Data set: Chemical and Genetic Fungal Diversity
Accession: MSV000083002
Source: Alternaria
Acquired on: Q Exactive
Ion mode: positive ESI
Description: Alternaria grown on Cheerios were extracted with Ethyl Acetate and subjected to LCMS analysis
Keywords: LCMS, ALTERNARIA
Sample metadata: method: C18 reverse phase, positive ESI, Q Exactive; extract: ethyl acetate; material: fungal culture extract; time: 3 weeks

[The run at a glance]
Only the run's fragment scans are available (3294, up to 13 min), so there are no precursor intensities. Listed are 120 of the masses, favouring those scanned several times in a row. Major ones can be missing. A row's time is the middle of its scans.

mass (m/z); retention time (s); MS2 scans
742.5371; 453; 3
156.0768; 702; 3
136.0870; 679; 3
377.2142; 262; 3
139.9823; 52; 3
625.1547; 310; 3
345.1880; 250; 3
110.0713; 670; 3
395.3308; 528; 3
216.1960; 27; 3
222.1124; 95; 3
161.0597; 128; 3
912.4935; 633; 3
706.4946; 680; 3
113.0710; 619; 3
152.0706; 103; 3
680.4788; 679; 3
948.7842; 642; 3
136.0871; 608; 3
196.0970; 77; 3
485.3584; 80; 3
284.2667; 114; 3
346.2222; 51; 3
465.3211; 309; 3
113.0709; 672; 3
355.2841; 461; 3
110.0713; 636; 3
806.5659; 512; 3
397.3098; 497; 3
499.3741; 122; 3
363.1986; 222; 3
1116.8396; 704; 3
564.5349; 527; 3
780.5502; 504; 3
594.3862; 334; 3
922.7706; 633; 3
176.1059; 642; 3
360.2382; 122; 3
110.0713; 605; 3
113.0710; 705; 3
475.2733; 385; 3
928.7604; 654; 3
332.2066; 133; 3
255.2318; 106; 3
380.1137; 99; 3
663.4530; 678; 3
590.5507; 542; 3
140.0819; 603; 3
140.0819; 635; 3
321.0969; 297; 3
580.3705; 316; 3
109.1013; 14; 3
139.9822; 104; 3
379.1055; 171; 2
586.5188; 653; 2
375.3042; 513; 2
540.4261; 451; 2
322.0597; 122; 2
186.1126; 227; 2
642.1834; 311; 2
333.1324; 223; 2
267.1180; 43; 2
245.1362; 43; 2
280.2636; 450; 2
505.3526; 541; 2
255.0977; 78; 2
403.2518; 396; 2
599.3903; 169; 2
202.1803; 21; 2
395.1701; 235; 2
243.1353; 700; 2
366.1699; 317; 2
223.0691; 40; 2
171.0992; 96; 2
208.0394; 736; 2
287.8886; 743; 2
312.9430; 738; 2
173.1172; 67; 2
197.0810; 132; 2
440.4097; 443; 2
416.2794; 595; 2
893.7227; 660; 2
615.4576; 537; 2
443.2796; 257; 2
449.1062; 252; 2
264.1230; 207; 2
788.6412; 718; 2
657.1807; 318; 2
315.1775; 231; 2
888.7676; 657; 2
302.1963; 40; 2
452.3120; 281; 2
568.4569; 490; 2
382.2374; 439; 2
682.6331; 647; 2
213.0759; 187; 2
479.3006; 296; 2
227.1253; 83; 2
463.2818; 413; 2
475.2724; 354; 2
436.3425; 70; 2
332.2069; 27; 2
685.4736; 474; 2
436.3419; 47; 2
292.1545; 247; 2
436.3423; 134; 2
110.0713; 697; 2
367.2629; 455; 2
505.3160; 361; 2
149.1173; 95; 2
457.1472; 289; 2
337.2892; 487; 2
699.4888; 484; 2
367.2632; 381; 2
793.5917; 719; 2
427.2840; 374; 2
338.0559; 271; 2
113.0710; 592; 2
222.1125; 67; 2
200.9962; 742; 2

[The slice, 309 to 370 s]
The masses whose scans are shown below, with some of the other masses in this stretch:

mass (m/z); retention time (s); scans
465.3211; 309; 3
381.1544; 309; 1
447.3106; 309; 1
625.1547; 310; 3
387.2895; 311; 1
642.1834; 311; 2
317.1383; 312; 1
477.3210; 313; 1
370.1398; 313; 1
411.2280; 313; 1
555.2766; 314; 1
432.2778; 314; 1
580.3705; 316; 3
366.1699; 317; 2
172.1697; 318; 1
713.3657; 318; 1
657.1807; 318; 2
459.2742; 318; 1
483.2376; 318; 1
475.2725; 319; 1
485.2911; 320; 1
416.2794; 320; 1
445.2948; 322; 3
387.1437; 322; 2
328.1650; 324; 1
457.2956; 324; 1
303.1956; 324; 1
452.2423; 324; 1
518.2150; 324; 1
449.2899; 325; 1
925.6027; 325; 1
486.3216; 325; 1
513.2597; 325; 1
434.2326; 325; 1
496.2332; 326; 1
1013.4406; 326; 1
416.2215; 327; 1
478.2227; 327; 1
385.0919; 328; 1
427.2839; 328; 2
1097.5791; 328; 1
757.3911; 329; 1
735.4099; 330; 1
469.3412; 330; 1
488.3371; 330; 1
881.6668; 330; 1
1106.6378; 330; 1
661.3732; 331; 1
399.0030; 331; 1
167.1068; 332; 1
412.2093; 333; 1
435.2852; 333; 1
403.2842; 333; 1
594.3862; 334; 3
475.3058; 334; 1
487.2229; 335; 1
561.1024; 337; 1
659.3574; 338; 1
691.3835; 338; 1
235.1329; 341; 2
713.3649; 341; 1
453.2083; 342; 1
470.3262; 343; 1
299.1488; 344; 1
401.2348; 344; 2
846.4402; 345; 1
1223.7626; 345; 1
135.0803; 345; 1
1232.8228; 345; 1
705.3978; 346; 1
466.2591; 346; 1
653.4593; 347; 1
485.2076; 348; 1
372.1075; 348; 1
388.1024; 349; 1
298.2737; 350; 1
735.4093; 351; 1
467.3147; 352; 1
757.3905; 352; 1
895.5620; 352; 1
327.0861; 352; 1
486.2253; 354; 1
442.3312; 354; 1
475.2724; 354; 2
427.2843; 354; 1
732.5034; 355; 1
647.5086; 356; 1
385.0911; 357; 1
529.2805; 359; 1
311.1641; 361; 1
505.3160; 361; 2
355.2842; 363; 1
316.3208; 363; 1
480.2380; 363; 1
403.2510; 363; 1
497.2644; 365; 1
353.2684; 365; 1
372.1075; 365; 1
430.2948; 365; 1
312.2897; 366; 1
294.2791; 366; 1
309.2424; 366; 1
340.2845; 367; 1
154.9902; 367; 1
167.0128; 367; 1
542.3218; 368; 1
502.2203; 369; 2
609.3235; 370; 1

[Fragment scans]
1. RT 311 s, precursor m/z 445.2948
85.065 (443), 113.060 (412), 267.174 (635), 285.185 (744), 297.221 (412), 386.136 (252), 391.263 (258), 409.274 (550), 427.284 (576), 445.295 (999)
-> Composition C27H41O5+; not identified further. Confidence 1.00.
Annotated peaks:
85.065 = C5H9O+
113.060 = C6H9O2+
267.174 = C19H23O+
285.185 = C19H25O2+
297.221 = C21H29O+
391.263 = C27H35O2+
409.274 = C27H37O3+
427.284 = C27H39O4+
445.295 = precursor

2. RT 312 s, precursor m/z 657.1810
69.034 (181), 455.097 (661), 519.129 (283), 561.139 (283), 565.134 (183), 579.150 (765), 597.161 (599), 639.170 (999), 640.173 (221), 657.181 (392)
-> Composition C32H33O15+; not identified further. Confidence 1.00.
Annotated peaks:
69.034 = C4H5O+
455.097 = C23H19O10+
519.129 = C28H23O10+
561.139 = C30H25O11+
565.134 = C29H25O12+
579.150 = C30H27O12+
597.161 = C30H29O13+
639.170 = C32H31O14+
657.181 = precursor

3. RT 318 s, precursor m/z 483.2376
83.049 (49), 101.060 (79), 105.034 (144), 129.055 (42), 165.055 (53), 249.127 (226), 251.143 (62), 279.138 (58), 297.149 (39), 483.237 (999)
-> Best ion formula, uncertain: C28H35O7+. Confidence 0.77.
Annotated peaks:
83.049 = C5H7O+
101.060 = C5H9O2+
105.034 = C7H5O+
129.055 = C6H9O3+
165.055 = C9H9O3+
249.127 = C18H17O+
251.143 = C18H19O+
279.138 = C19H19O2+
297.149 = C19H21O3+
483.237 = precursor

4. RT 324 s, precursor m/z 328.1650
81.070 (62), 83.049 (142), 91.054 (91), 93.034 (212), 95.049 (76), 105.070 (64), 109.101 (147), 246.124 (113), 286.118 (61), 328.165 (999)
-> Mass differences fit C3H6 to 286.118. By mass alone: 109.101 C8H13+, 105.070 C8H9+, 95.049 C6H7O+, 93.034 C6H5O+, 91.054 C7H7+, 83.049 C5H7O+, 81.070 C6H9+. Commonly read as 91.054 (benzyl or tropylium), though other structures fit. Candidate ion formulas, none certain: C18H22N3O3+ 0.30. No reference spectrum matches.

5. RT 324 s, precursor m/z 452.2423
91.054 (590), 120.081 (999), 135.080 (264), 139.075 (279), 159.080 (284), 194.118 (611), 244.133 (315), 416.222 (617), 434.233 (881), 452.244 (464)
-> Composition C27H34NO5+; not identified further. Possibly formed in the source. Confidence 0.99.
Annotated peaks:
91.054 = C7H7+
120.081 = C8H10N+
135.080 = C9H11O+
139.075 = C8H11O2+
159.080 = C11H11O+
194.118 = C11H16NO2+
244.133 = C15H18NO2+
416.222 = C27H30NO3+
434.233 = C27H32NO4+
452.244 = precursor

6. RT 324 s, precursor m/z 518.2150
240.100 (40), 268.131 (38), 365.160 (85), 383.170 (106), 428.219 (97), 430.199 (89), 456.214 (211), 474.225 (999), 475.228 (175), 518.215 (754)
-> Composition C28H33NNaO7+; not identified further. Confidence 1.00. Class: Cytochalasans. Possibly formed in the source.
Annotated peaks:
240.100 = C13H15NNaO2+
365.160 = C19H25O7+
383.170 = C20H26NNaO5+•
428.219 = C26H31NNaO3+
430.199 = C25H29NNaO4+
456.214 = C27H31NNaO4+
474.225 = C27H33NNaO5+
518.215 = precursor

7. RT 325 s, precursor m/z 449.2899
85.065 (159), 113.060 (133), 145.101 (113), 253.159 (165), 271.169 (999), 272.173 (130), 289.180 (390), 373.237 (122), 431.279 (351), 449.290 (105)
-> Composition C26H41O6+; not identified further. Confidence 0.98.
Annotated peaks:
85.065 = C5H9O+
113.060 = C6H9O2+
145.101 = C11H13+
271.169 = C18H23O2+
289.180 = C18H25O3+
373.237 = C23H33O4+
431.279 = C26H39O5+
449.290 = precursor

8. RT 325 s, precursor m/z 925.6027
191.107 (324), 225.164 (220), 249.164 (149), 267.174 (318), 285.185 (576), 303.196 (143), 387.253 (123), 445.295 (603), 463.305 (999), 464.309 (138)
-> Composition C54H85O12+; not identified further. Confidence 0.92. Class: Steroids and steroid derivatives.
Annotated peaks:
191.107 = C12H15O2+
225.164 = C17H21+
249.164 = C19H21+
267.174 = C19H23O+
285.185 = C19H25O2+
303.196 = C19H27O3+
387.253 = C24H35O4+
445.295 = C27H41O5+
463.305 = C27H43O6+

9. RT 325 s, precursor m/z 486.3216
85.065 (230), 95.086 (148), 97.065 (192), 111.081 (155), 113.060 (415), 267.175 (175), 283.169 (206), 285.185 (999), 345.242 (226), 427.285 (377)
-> Best ion formula, uncertain: C29H44NO5+. Confidence 0.76.
Annotated peaks:
85.065 = C5H9O+
95.086 = C7H11+
97.065 = C6H9O+
111.081 = C7H11O+
113.060 = C6H9O2+
267.175 = C19H23O+
283.169 = C19H23O2+
285.185 = C19H25O2+
345.242 = C22H33O3+
427.285 = C27H39O4+

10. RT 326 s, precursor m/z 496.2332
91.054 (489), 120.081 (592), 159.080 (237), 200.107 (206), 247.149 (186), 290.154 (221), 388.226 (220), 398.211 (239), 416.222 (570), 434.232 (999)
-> [M+H]+ of C28H33NO7; probably Cytochalasine, CC1CC=CC2C3OC3(C)C(C)C3C(Cc4ccccc4)NC(=O)C23OC(=O)OC=CC(C)(O)C1=O or a near isomer. Confidence 0.78.
Candidates for C28H33NO7 [M+H]+, with the chance of each:
Cytochalasine, CC1CC=CC2C3OC3(C)C(C)C3C(Cc4ccccc4)NC(=O)C23OC(=O)OC=CC(C)(O)C1=O, p=33%
CC1=C(C)C2C(Cc3ccccc3)NC(=O)C23OC(=O)OC=CC(C)(O)C(=O)C(C)CC=CC3C1O, p=26%
none of these, p=41%
Annotated peaks:
91.054 = C7H7+
120.081 = C8H10N+
159.080 = C11H11O+
200.107 = C13H14NO+
247.149 = C19H19+
290.154 = C20H20NO+
398.211 = C27H28NO2+
416.222 = C27H30NO3+
434.232 = C27H32NO4+

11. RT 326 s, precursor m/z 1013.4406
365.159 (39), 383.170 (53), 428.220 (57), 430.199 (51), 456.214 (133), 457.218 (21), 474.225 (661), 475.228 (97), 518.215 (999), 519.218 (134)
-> Comes out with scan 10, and the two masses fit one molecule, C28H33NO7, as [M+H]+ there and [2M+Na]+ here. So this ion is probably C56H66N2NaO14+.
Annotated peaks:
383.170 = C19H27O8+
428.220 = C26H31NNaO3+
430.199 = C25H29NNaO4+
456.214 = C27H31NNaO4+
474.225 = C27H33NNaO5+
518.215 = C28H33NNaO7+

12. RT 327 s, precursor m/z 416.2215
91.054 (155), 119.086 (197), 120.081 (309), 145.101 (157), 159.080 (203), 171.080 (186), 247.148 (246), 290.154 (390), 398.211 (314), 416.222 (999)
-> Composition C27H30NO3+; not identified further. Possibly formed in the source. Confidence 0.92.
Annotated peaks:
91.054 = C7H7+
119.086 = C9H11+
120.081 = C8H10N+
145.101 = C11H13+
159.080 = C11H11O+
171.080 = C12H11O+
247.148 = C19H19+
290.154 = C20H20NO+
398.211 = C27H28NO2+
416.222 = precursor

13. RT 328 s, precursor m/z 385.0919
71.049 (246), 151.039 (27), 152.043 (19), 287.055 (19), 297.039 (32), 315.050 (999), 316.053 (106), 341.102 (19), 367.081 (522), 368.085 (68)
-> Composition C20H17O8+; not identified further. Confidence 0.98.
Annotated peaks:
71.049 = C4H7O+
315.050 = C16H11O7+
367.081 = C20H15O7+

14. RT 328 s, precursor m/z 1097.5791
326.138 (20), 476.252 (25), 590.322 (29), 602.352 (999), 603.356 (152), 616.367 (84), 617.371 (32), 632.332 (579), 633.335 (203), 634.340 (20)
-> Best ion formula, uncertain: C61H86NaO16+. Another ion of the same compound would help confirm this. Some main peaks are unassigned, so the spectrum may be mixed.

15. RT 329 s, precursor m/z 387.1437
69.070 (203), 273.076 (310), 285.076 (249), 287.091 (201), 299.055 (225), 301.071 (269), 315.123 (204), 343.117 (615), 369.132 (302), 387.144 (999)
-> Composition C21H23O7+; not identified further. Confidence 1.00.
Annotated peaks:
69.070 = C5H9+
273.076 = C15H13O5+
285.076 = C16H13O5+
287.091 = C16H15O5+
299.055 = C16H11O6+
301.071 = C16H13O6+
315.123 = C18H19O5+
343.117 = C19H19O6+
369.132 = C21H21O6+
387.144 = precursor

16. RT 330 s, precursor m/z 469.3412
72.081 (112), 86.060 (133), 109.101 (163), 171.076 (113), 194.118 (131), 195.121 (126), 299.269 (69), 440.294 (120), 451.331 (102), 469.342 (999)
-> Best ion formula, uncertain: C29H45N2O3+. This scan alone may not settle the call. Confidence 0.80.
Annotated peaks:
72.081 = C4H10N+
86.060 = C4H8NO+
109.101 = C8H13+
171.076 = C7H11N2O3+
194.118 = C11H16NO2+
299.269 = C17H35N2O2+
451.331 = C29H43N2O2+
469.342 = precursor

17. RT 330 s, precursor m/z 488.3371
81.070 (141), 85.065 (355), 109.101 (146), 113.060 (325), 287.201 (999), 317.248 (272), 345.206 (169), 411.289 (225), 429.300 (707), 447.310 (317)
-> Best ion formula, uncertain: C29H46NO5+. Another ion of the same compound would help confirm this. Confidence 0.79.
Annotated peaks:
81.070 = C6H9+
85.065 = C5H9O+
109.101 = C8H13+
113.060 = C6H9O2+
287.201 = C19H27O2+
317.248 = C21H33O2+
345.206 = C21H29O4+
411.289 = C27H39O3+
429.300 = C27H41O4+
447.310 = C27H43O5+

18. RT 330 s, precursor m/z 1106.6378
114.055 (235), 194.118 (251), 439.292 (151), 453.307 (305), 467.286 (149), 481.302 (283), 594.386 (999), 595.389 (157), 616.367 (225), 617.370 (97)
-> By mass alone: 114.055 C5H8NO2+. No formula scored well. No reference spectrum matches.

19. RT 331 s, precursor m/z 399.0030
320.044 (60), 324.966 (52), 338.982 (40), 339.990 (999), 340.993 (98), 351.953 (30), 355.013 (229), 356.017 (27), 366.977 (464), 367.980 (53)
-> Likely formula C17H12Cl2O7 ([M+H]+, ion C17H13Cl2O7+). Confidence 0.95. Class: Benzofurans.
Candidates for C17H12Cl2O7 [M+H]+, with the chance of each:
Geodin, COC(=O)C1=CC(=O)C=C(OC)C12Oc1c(Cl)c(C)c(Cl)c(O)c1C2=O, p=27%
COC(=O)C1=CC(=O)C=C(C)C12Oc1c(Cl)c(OC)c(Cl)c(O)c1C2=O (in silico), p=4%
none of these, p=69%
Annotated peaks:
324.966 = C14H7Cl2O5+
338.982 = C15H9Cl2O5+
339.990 = C15H10Cl2O5+•
355.013 = C16H13Cl2O5+
366.977 = C16H9Cl2O6+

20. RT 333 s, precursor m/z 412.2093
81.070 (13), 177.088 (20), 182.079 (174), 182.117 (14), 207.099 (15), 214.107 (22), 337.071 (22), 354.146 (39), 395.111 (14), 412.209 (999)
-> Likely formula C22H31NO5 ([M+Na]+, ion C22H31NNaO5+). Confidence 0.93.
Annotated peaks:
81.070 = C6H9+
177.088 = C9H14NaO2+
182.079 = C7H13NNaO3+
182.117 = C10H16NO2+
207.099 = C10H16NaO3+
214.107 = C10H16NO4+
412.209 = precursor

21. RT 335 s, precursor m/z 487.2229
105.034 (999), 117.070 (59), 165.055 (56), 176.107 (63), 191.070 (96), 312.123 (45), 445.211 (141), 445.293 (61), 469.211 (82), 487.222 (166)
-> Likely formula C29H30N2O5 ([M+H]+, ion C29H31N2O5+). Confidence 0.96. Class: Benzodioxoles.
Candidates for C29H30N2O5 [M+H]+, with the chance of each:
Chrysosporazine D, COc1cc(CC2CN(C(C)=O)C(Cc3ccccc3)CN2C(=O)c2ccccc2)cc2c1OCO2, p=45%
Chrysosporazine U, COc1cc(CC2CN(C(=O)c3ccccc3)C(Cc3ccccc3)CN2C(C)=O)cc2c1OCO2, p=21%
none of these, p=34%
Annotated peaks:
105.034 = C7H5O+
117.070 = C9H9+
165.055 = C9H9O3+
176.107 = C11H14NO+
191.070 = C11H11O3+
312.123 = C18H18NO4+
469.211 = C29H29N2O4+
487.222 = precursor

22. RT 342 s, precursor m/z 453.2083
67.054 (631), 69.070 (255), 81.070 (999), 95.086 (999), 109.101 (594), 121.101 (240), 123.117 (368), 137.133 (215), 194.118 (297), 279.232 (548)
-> By mass alone: 137.133 C10H17+, 123.117 C9H15+, 121.101 C9H13+, 109.101 C8H13+, 95.086 C7H11+, 81.070 C6H9+, 69.070 C5H9+, 67.054 C5H7+. No formula scored well. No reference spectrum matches.

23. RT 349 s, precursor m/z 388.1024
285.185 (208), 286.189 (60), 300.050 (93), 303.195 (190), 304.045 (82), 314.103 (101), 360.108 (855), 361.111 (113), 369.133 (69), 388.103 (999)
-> Mass differences fit CO to 360.108, C2H2O3 to 314.103. Candidate ion formulas, none certain: C19H18NO8+ 0.73. Assuming C19H18NO8+: assigned product ions: 360.108 C18H18NO7+, 314.103 C17H16NO5+, 304.045 C14H10NO7+, 300.050 C15H10NO6+. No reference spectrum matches.

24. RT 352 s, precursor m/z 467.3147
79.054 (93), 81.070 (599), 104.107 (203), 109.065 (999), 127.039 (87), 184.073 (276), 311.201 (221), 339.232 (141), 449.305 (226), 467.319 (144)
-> Composition C30H43O4+; not identified further. Confidence 1.00.
Annotated peaks:
79.054 = C6H7+
81.070 = C6H9+
109.065 = C7H9O+
127.039 = C6H7O3+
311.201 = C21H27O2+
339.232 = C23H31O2+
449.305 = C30H41O3+
467.319 = precursor

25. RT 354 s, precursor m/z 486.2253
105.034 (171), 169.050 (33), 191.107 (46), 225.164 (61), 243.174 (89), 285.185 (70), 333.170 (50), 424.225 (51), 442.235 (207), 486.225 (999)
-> Likely formula C28H33NO5 ([M+Na]+, ion C28H33NNaO5+). Confidence 0.96.
Annotated peaks:
105.034 = C7H5O+
169.050 = C8H9O4+
191.107 = C12H15O2+
225.164 = C17H21+
243.174 = C17H23O+
285.185 = C19H25O2+
333.170 = C19H25O5+
424.225 = C27H31NNaO2+
442.235 = C27H33NNaO3+
486.225 = precursor

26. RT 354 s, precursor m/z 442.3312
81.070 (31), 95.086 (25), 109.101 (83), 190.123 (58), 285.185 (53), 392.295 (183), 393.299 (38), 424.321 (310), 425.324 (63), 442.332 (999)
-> Likely formula C28H43NO3 ([M+H]+, ion C28H44NO3+). Confidence 0.84.
Annotated peaks:
81.070 = C6H9+
95.086 = C7H11+
109.101 = C8H13+
190.123 = C12H16NO+
285.185 = C19H25O2+
392.295 = C27H38NO+
424.321 = C28H42NO2+
442.332 = precursor

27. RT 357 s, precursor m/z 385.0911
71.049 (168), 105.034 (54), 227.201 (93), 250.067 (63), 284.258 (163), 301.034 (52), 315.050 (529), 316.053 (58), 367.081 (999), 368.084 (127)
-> Composition C20H17O8+; not identified further. Confidence 0.98.
Annotated peaks:
71.049 = C4H7O+
105.034 = C7H5O+
301.034 = C15H9O7+
315.050 = C16H11O7+
367.081 = C20H15O7+

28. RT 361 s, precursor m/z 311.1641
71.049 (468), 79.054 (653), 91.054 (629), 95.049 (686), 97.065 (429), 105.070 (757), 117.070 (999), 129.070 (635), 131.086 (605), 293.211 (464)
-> Composition C20H23O3+; not identified further. Confidence 0.99.
Annotated peaks:
71.049 = C4H7O+
79.054 = C6H7+
91.054 = C7H7+
95.049 = C6H7O+
97.065 = C6H9O+
105.070 = C8H9+
117.070 = C9H9+
129.070 = C10H9+
131.086 = C10H11+

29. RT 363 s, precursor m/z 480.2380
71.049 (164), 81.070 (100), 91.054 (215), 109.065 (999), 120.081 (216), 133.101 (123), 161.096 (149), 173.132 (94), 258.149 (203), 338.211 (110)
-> Composition C28H34NO6+; not identified further. Confidence 0.98.
Candidates, with the chance of each:
CC1CC=CC2C3OC3(C)C(C)C3C(Cc4ccccc4)NC(=O)C23OC(=O)OCCC(C)(O)C1=O as [M+H-H2O]+, p=10%
CC1C=COC(=O)OC23C(O)=NC(Cc4ccccc4)C2C(C)C2(C)OC2C3C=CCC(C)C1=O as [M+H]+, p=7%
none of these, p=83%
Annotated peaks:
71.049 = C4H7O+
81.070 = C6H9+
91.054 = C7H7+
109.065 = C7H9O+
120.081 = C8H10N+
133.101 = C10H13+
161.096 = C11H13O+
173.132 = C13H17+
258.149 = C16H20NO2+
338.211 = C22H28NO2+

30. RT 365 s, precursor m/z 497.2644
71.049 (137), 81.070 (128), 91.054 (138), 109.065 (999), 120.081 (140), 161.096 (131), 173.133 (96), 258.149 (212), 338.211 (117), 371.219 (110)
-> Likely formula C28H33NO6 ([M+NH4]+, ion C28H37N2O6+). Confidence 0.97.
Candidates for C28H33NO6 [M+NH4]+, with the chance of each:
CC1C=COC(=O)OC23C(O)=NC(Cc4ccccc4)C2C(C)C2(C)OC2C3C=CCC(C)C1=O, p=28%
none of these, p=72%
Annotated peaks:
71.049 = C4H7O+
81.070 = C6H9+
91.054 = C7H7+
109.065 = C7H9O+
120.081 = C8H10N+
161.096 = C11H13O+
173.133 = C13H17+
258.149 = C16H20NO2+
338.211 = C22H28NO2+

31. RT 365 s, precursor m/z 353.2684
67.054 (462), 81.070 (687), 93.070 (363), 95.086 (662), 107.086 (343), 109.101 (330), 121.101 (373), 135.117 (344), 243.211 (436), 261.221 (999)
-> Lipid MG 18:3 (C21H36O4, [M+H]+); chains and positions are not fixed. Confidence 0.93.
Annotated peaks:
67.054 = C5H7+
81.070 = C6H9+
93.070 = C7H9+
95.086 = C7H11+
107.086 = C8H11+
109.101 = C8H13+
121.101 = C9H13+
135.117 = C10H15+
243.211 = C18H27+
261.221 = C18H29O+

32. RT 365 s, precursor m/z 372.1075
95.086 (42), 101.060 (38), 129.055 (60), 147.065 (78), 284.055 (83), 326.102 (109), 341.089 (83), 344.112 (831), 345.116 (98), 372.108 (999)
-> Likely formula C19H17NO7 ([M+H]+, ion C19H18NO7+). Confidence 0.91.
Candidates for C19H17NO7 [M+H]+, with the chance of each:
CCCCc1cc2c(c(O)c1OC)C(=O)c1[nH]c(C(=O)O)cc(=O)c1C2=O (in silico), p=11%
none of these, p=89%
Annotated peaks:
95.086 = C7H11+
101.060 = C5H9O2+
129.055 = C6H9O3+
147.065 = C6H11O4+
284.055 = C15H10NO5+
326.102 = C18H16NO5+
344.112 = C18H18NO6+
372.108 = precursor

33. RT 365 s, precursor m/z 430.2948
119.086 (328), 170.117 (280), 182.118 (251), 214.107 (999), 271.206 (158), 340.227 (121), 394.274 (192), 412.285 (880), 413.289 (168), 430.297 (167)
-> [M+H]+ of C26H39NO4; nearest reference CCC(C)c1c(O)c(C(=O)C2C3C(C)CC(C)CC3C=CC2C2(C)OC2C)c(O)n1C, or a close isomer.
Annotated peaks:
119.086 = C9H11+
170.117 = C9H16NO2+
182.118 = C10H16NO2+
214.107 = C10H16NO4+
340.227 = C22H30NO2+
394.274 = C26H36NO2+
412.285 = C26H38NO3+
430.297 = precursor

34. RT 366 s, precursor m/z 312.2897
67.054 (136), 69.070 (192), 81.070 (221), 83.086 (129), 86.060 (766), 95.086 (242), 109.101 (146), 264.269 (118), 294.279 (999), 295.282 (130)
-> Tentatively the lipid SPB 19:2;O2 (C19H37NO2, [M+H]+). Confidence 0.88.
Annotated peaks:
67.054 = C5H7+
69.070 = C5H9+
81.070 = C6H9+
83.086 = C6H11+
86.060 = C4H8NO+
95.086 = C7H11+
109.101 = C8H13+
264.269 = C18H34N+
294.279 = C19H36NO+

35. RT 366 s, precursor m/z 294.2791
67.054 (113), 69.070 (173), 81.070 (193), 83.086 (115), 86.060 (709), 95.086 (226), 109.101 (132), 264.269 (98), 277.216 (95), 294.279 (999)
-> Elutes with scan 34, and together they fit one molecule, C19H37NO2, as [M+H]+ there and [M+H-H2O]+ here. So this ion is probably C19H36NO+.
Annotated peaks:
67.054 = C5H7+
69.070 = C5H9+
81.070 = C6H9+
83.086 = C6H11+
86.060 = C4H8NO+
95.086 = C7H11+
109.101 = C8H13+
264.269 = C18H34N+
294.279 = precursor

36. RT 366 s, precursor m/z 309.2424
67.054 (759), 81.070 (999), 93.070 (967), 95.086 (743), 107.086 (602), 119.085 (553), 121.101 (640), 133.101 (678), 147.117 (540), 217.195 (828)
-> Composition C19H33O3+; not identified further. Confidence 1.00.
Annotated peaks:
67.054 = C5H7+
81.070 = C6H9+
93.070 = C7H9+
95.086 = C7H11+
107.086 = C8H11+
119.085 = C9H11+
121.101 = C9H13+
133.101 = C10H13+
147.117 = C11H15+
217.195 = C16H25+

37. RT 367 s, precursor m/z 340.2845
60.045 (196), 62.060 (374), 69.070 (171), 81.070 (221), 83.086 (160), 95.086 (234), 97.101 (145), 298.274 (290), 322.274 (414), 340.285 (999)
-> Tentatively the lipid NAE 18:2;O (C20H37NO3, [M+H]+). Confidence 0.55.
Annotated peaks:
60.045 = C2H6NO+
62.060 = C2H8NO+
69.070 = C5H9+
81.070 = C6H9+
83.086 = C6H11+
95.086 = C7H11+
97.101 = C7H13+
298.274 = C18H36NO2+
322.274 = C20H36NO2+
340.285 = precursor

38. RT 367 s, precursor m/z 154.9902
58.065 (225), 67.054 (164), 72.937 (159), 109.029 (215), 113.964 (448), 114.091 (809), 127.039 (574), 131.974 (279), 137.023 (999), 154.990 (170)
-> Reads as iron adduct ion (FeC4H7N2O+). This scan alone may not settle the call. Confidence 0.91.

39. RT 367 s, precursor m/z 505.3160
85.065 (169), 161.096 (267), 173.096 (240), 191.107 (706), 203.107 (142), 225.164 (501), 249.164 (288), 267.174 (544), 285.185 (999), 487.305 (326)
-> Composition C29H45O7+; not identified further. Confidence 0.99.
Annotated peaks:
85.065 = C5H9O+
161.096 = C11H13O+
173.096 = C12H13O+
191.107 = C12H15O2+
203.107 = C13H15O2+
225.164 = C17H21+
249.164 = C19H21+
267.174 = C19H23O+
285.185 = C19H25O2+
487.305 = C29H43O6+

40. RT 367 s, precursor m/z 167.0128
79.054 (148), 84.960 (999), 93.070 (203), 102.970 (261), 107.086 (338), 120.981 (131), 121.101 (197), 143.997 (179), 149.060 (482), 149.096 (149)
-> Reads as calcium adduct ion (CaC5H7N2O2+). Confidence 0.54.

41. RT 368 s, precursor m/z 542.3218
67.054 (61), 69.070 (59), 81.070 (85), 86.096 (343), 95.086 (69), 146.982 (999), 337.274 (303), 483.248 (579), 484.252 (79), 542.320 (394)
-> Likely formula C26H50NO7P ([M+Na]+, ion C26H50NNaO7P+). Confidence 0.97. Class: Glycerophospholipids.
Annotated peaks:
67.054 = C5H7+
69.070 = C5H9+
81.070 = C6H9+
86.096 = C5H12N+
95.086 = C7H11+
146.982 = C2H5NaO4P+
337.274 = C21H37O3+
483.248 = C23H41NaO7P+
542.320 = precursor

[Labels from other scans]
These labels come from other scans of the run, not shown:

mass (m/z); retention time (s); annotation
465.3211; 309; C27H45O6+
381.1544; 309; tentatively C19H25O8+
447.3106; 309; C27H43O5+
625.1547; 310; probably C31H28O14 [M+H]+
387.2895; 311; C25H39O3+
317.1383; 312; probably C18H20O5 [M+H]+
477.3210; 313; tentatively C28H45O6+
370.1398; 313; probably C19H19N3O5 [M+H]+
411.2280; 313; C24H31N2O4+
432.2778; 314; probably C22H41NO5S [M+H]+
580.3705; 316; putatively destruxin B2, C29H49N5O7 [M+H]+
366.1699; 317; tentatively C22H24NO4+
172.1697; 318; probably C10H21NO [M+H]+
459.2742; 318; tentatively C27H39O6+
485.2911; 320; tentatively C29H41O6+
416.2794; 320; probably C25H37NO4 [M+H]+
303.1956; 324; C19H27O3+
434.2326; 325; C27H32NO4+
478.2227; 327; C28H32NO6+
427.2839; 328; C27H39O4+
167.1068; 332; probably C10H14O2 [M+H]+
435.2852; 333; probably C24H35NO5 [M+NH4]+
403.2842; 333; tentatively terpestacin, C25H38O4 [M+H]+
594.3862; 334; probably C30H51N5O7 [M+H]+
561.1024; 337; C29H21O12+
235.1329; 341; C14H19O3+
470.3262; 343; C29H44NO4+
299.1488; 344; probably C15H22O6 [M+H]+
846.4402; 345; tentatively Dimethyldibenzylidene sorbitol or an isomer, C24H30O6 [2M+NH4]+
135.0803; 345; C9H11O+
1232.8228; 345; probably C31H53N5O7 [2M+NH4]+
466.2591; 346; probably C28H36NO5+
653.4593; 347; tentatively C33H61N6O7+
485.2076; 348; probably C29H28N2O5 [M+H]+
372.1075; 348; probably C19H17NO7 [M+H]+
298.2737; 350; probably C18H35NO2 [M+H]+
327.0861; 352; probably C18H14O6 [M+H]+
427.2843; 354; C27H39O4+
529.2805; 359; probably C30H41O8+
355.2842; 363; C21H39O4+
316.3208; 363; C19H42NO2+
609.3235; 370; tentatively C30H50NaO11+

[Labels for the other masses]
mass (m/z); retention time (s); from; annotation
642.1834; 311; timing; probably [M+NH4]+ of the molecule that gives 625.1547 (C31H28O14)
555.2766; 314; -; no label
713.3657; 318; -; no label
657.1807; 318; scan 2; C32H33O15+
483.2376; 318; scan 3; tentatively C28H35O7+
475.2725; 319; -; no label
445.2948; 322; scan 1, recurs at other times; C27H41O5+ (perhaps background, or a peak's tail)
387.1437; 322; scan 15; C21H23O7+
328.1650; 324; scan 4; no label
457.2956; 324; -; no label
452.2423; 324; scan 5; C27H34NO5+
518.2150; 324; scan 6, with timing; probably [M+Na]+ of the molecule that gives 496.2332 (likely Cytochalasine or an isomer)
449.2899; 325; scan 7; C26H41O6+
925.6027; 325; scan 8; C54H85O12+
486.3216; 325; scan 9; tentatively C29H44NO5+
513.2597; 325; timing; probably [M+NH4]+ of the molecule that gives 496.2332 (likely Cytochalasine or an isomer)
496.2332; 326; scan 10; likely Cytochalasine or an isomer, C28H33NO7 [M+H]+
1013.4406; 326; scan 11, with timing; probably [2M+Na]+ of the molecule that gives 496.2332 (likely Cytochalasine or an isomer)
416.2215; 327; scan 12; C27H30NO3+
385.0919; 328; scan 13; C20H17O8+
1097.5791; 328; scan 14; tentatively C61H86NaO16+ (the spectrum may be mixed)
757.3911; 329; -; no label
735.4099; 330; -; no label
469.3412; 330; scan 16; tentatively C29H45N2O3+
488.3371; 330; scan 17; tentatively C29H46NO5+
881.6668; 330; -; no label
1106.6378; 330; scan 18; no label
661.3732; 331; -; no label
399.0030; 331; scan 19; probably C17H12Cl2O7 [M+H]+
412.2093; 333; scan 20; probably C22H31NO5 [M+Na]+
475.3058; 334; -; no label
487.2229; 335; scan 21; probably C29H30N2O5 [M+H]+
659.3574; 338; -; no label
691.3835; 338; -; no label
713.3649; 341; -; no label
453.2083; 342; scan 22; no label
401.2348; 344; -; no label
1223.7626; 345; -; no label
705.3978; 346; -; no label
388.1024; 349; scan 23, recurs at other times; no label (perhaps background, or a peak's tail)
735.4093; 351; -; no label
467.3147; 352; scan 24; C30H43O4+
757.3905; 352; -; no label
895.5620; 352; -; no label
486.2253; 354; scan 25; probably C28H33NO5 [M+Na]+
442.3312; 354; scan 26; probably C28H43NO3 [M+H]+
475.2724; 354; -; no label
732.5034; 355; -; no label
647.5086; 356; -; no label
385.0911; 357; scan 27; C20H17O8+
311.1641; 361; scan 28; C20H23O3+
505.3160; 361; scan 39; C29H45O7+
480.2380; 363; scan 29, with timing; probably [M+H]+ of the molecule that gives 497.2644 (C28H33NO6)
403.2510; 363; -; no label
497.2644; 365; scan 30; probably C28H33NO6 [M+NH4]+
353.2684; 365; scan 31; MG 18:3, C21H36O4 [M+H]+
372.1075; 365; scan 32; probably C19H17NO7 [M+H]+
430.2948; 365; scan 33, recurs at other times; tentatively CCC(C)c1c(O)c(C(=O)C2C3C(C)CC(C)CC3C=CC2C2(C)OC2C)c(O)n1C or an isomer, C26H39NO4 [M+H]+ (perhaps background, or a peak's tail)
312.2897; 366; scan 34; tentatively SPB 19:2;O2, C19H37NO2 [M+H]+
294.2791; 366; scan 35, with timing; probably [M+H-H2O]+ of the molecule that gives 312.2897 (tentatively SPB 19:2;O2)
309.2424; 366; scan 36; C19H33O3+
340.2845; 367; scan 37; tentatively NAE 18:2;O, C20H37NO3 [M+H]+
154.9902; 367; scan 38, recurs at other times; probably an iron adduct ion (perhaps background, or a peak's tail)
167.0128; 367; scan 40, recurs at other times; probably a calcium adduct ion (perhaps background, or a peak's tail)
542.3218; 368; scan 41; probably C26H50NO7P [M+Na]+
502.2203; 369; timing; probably [M+Na]+ of the molecule that gives 497.2644 (C28H33NO6)

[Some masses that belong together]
- At 310 s, 2 masses probably come from one molecule, C31H28O14: 625.1547 [M+H]+ and 642.1834 [M+NH4]+.
- At 326 s, 4 masses probably come from one molecule, likely Cytochalasine or an isomer (C28H33NO7): 496.2332 [M+H]+, 518.2150 [M+Na]+, 513.2597 [M+NH4]+ and 1013.4406 [2M+Na]+.
- At 365 s, 3 masses probably come from one molecule, C28H33NO6: 497.2644 [M+NH4]+, 480.2380 [M+H]+ and 502.2203 [M+Na]+.
- At 366 s, 2 masses probably come from one molecule, tentatively SPB 19:2;O2 (C19H37NO2): 312.2897 [M+H]+ and 294.2791 [M+H-H2O]+.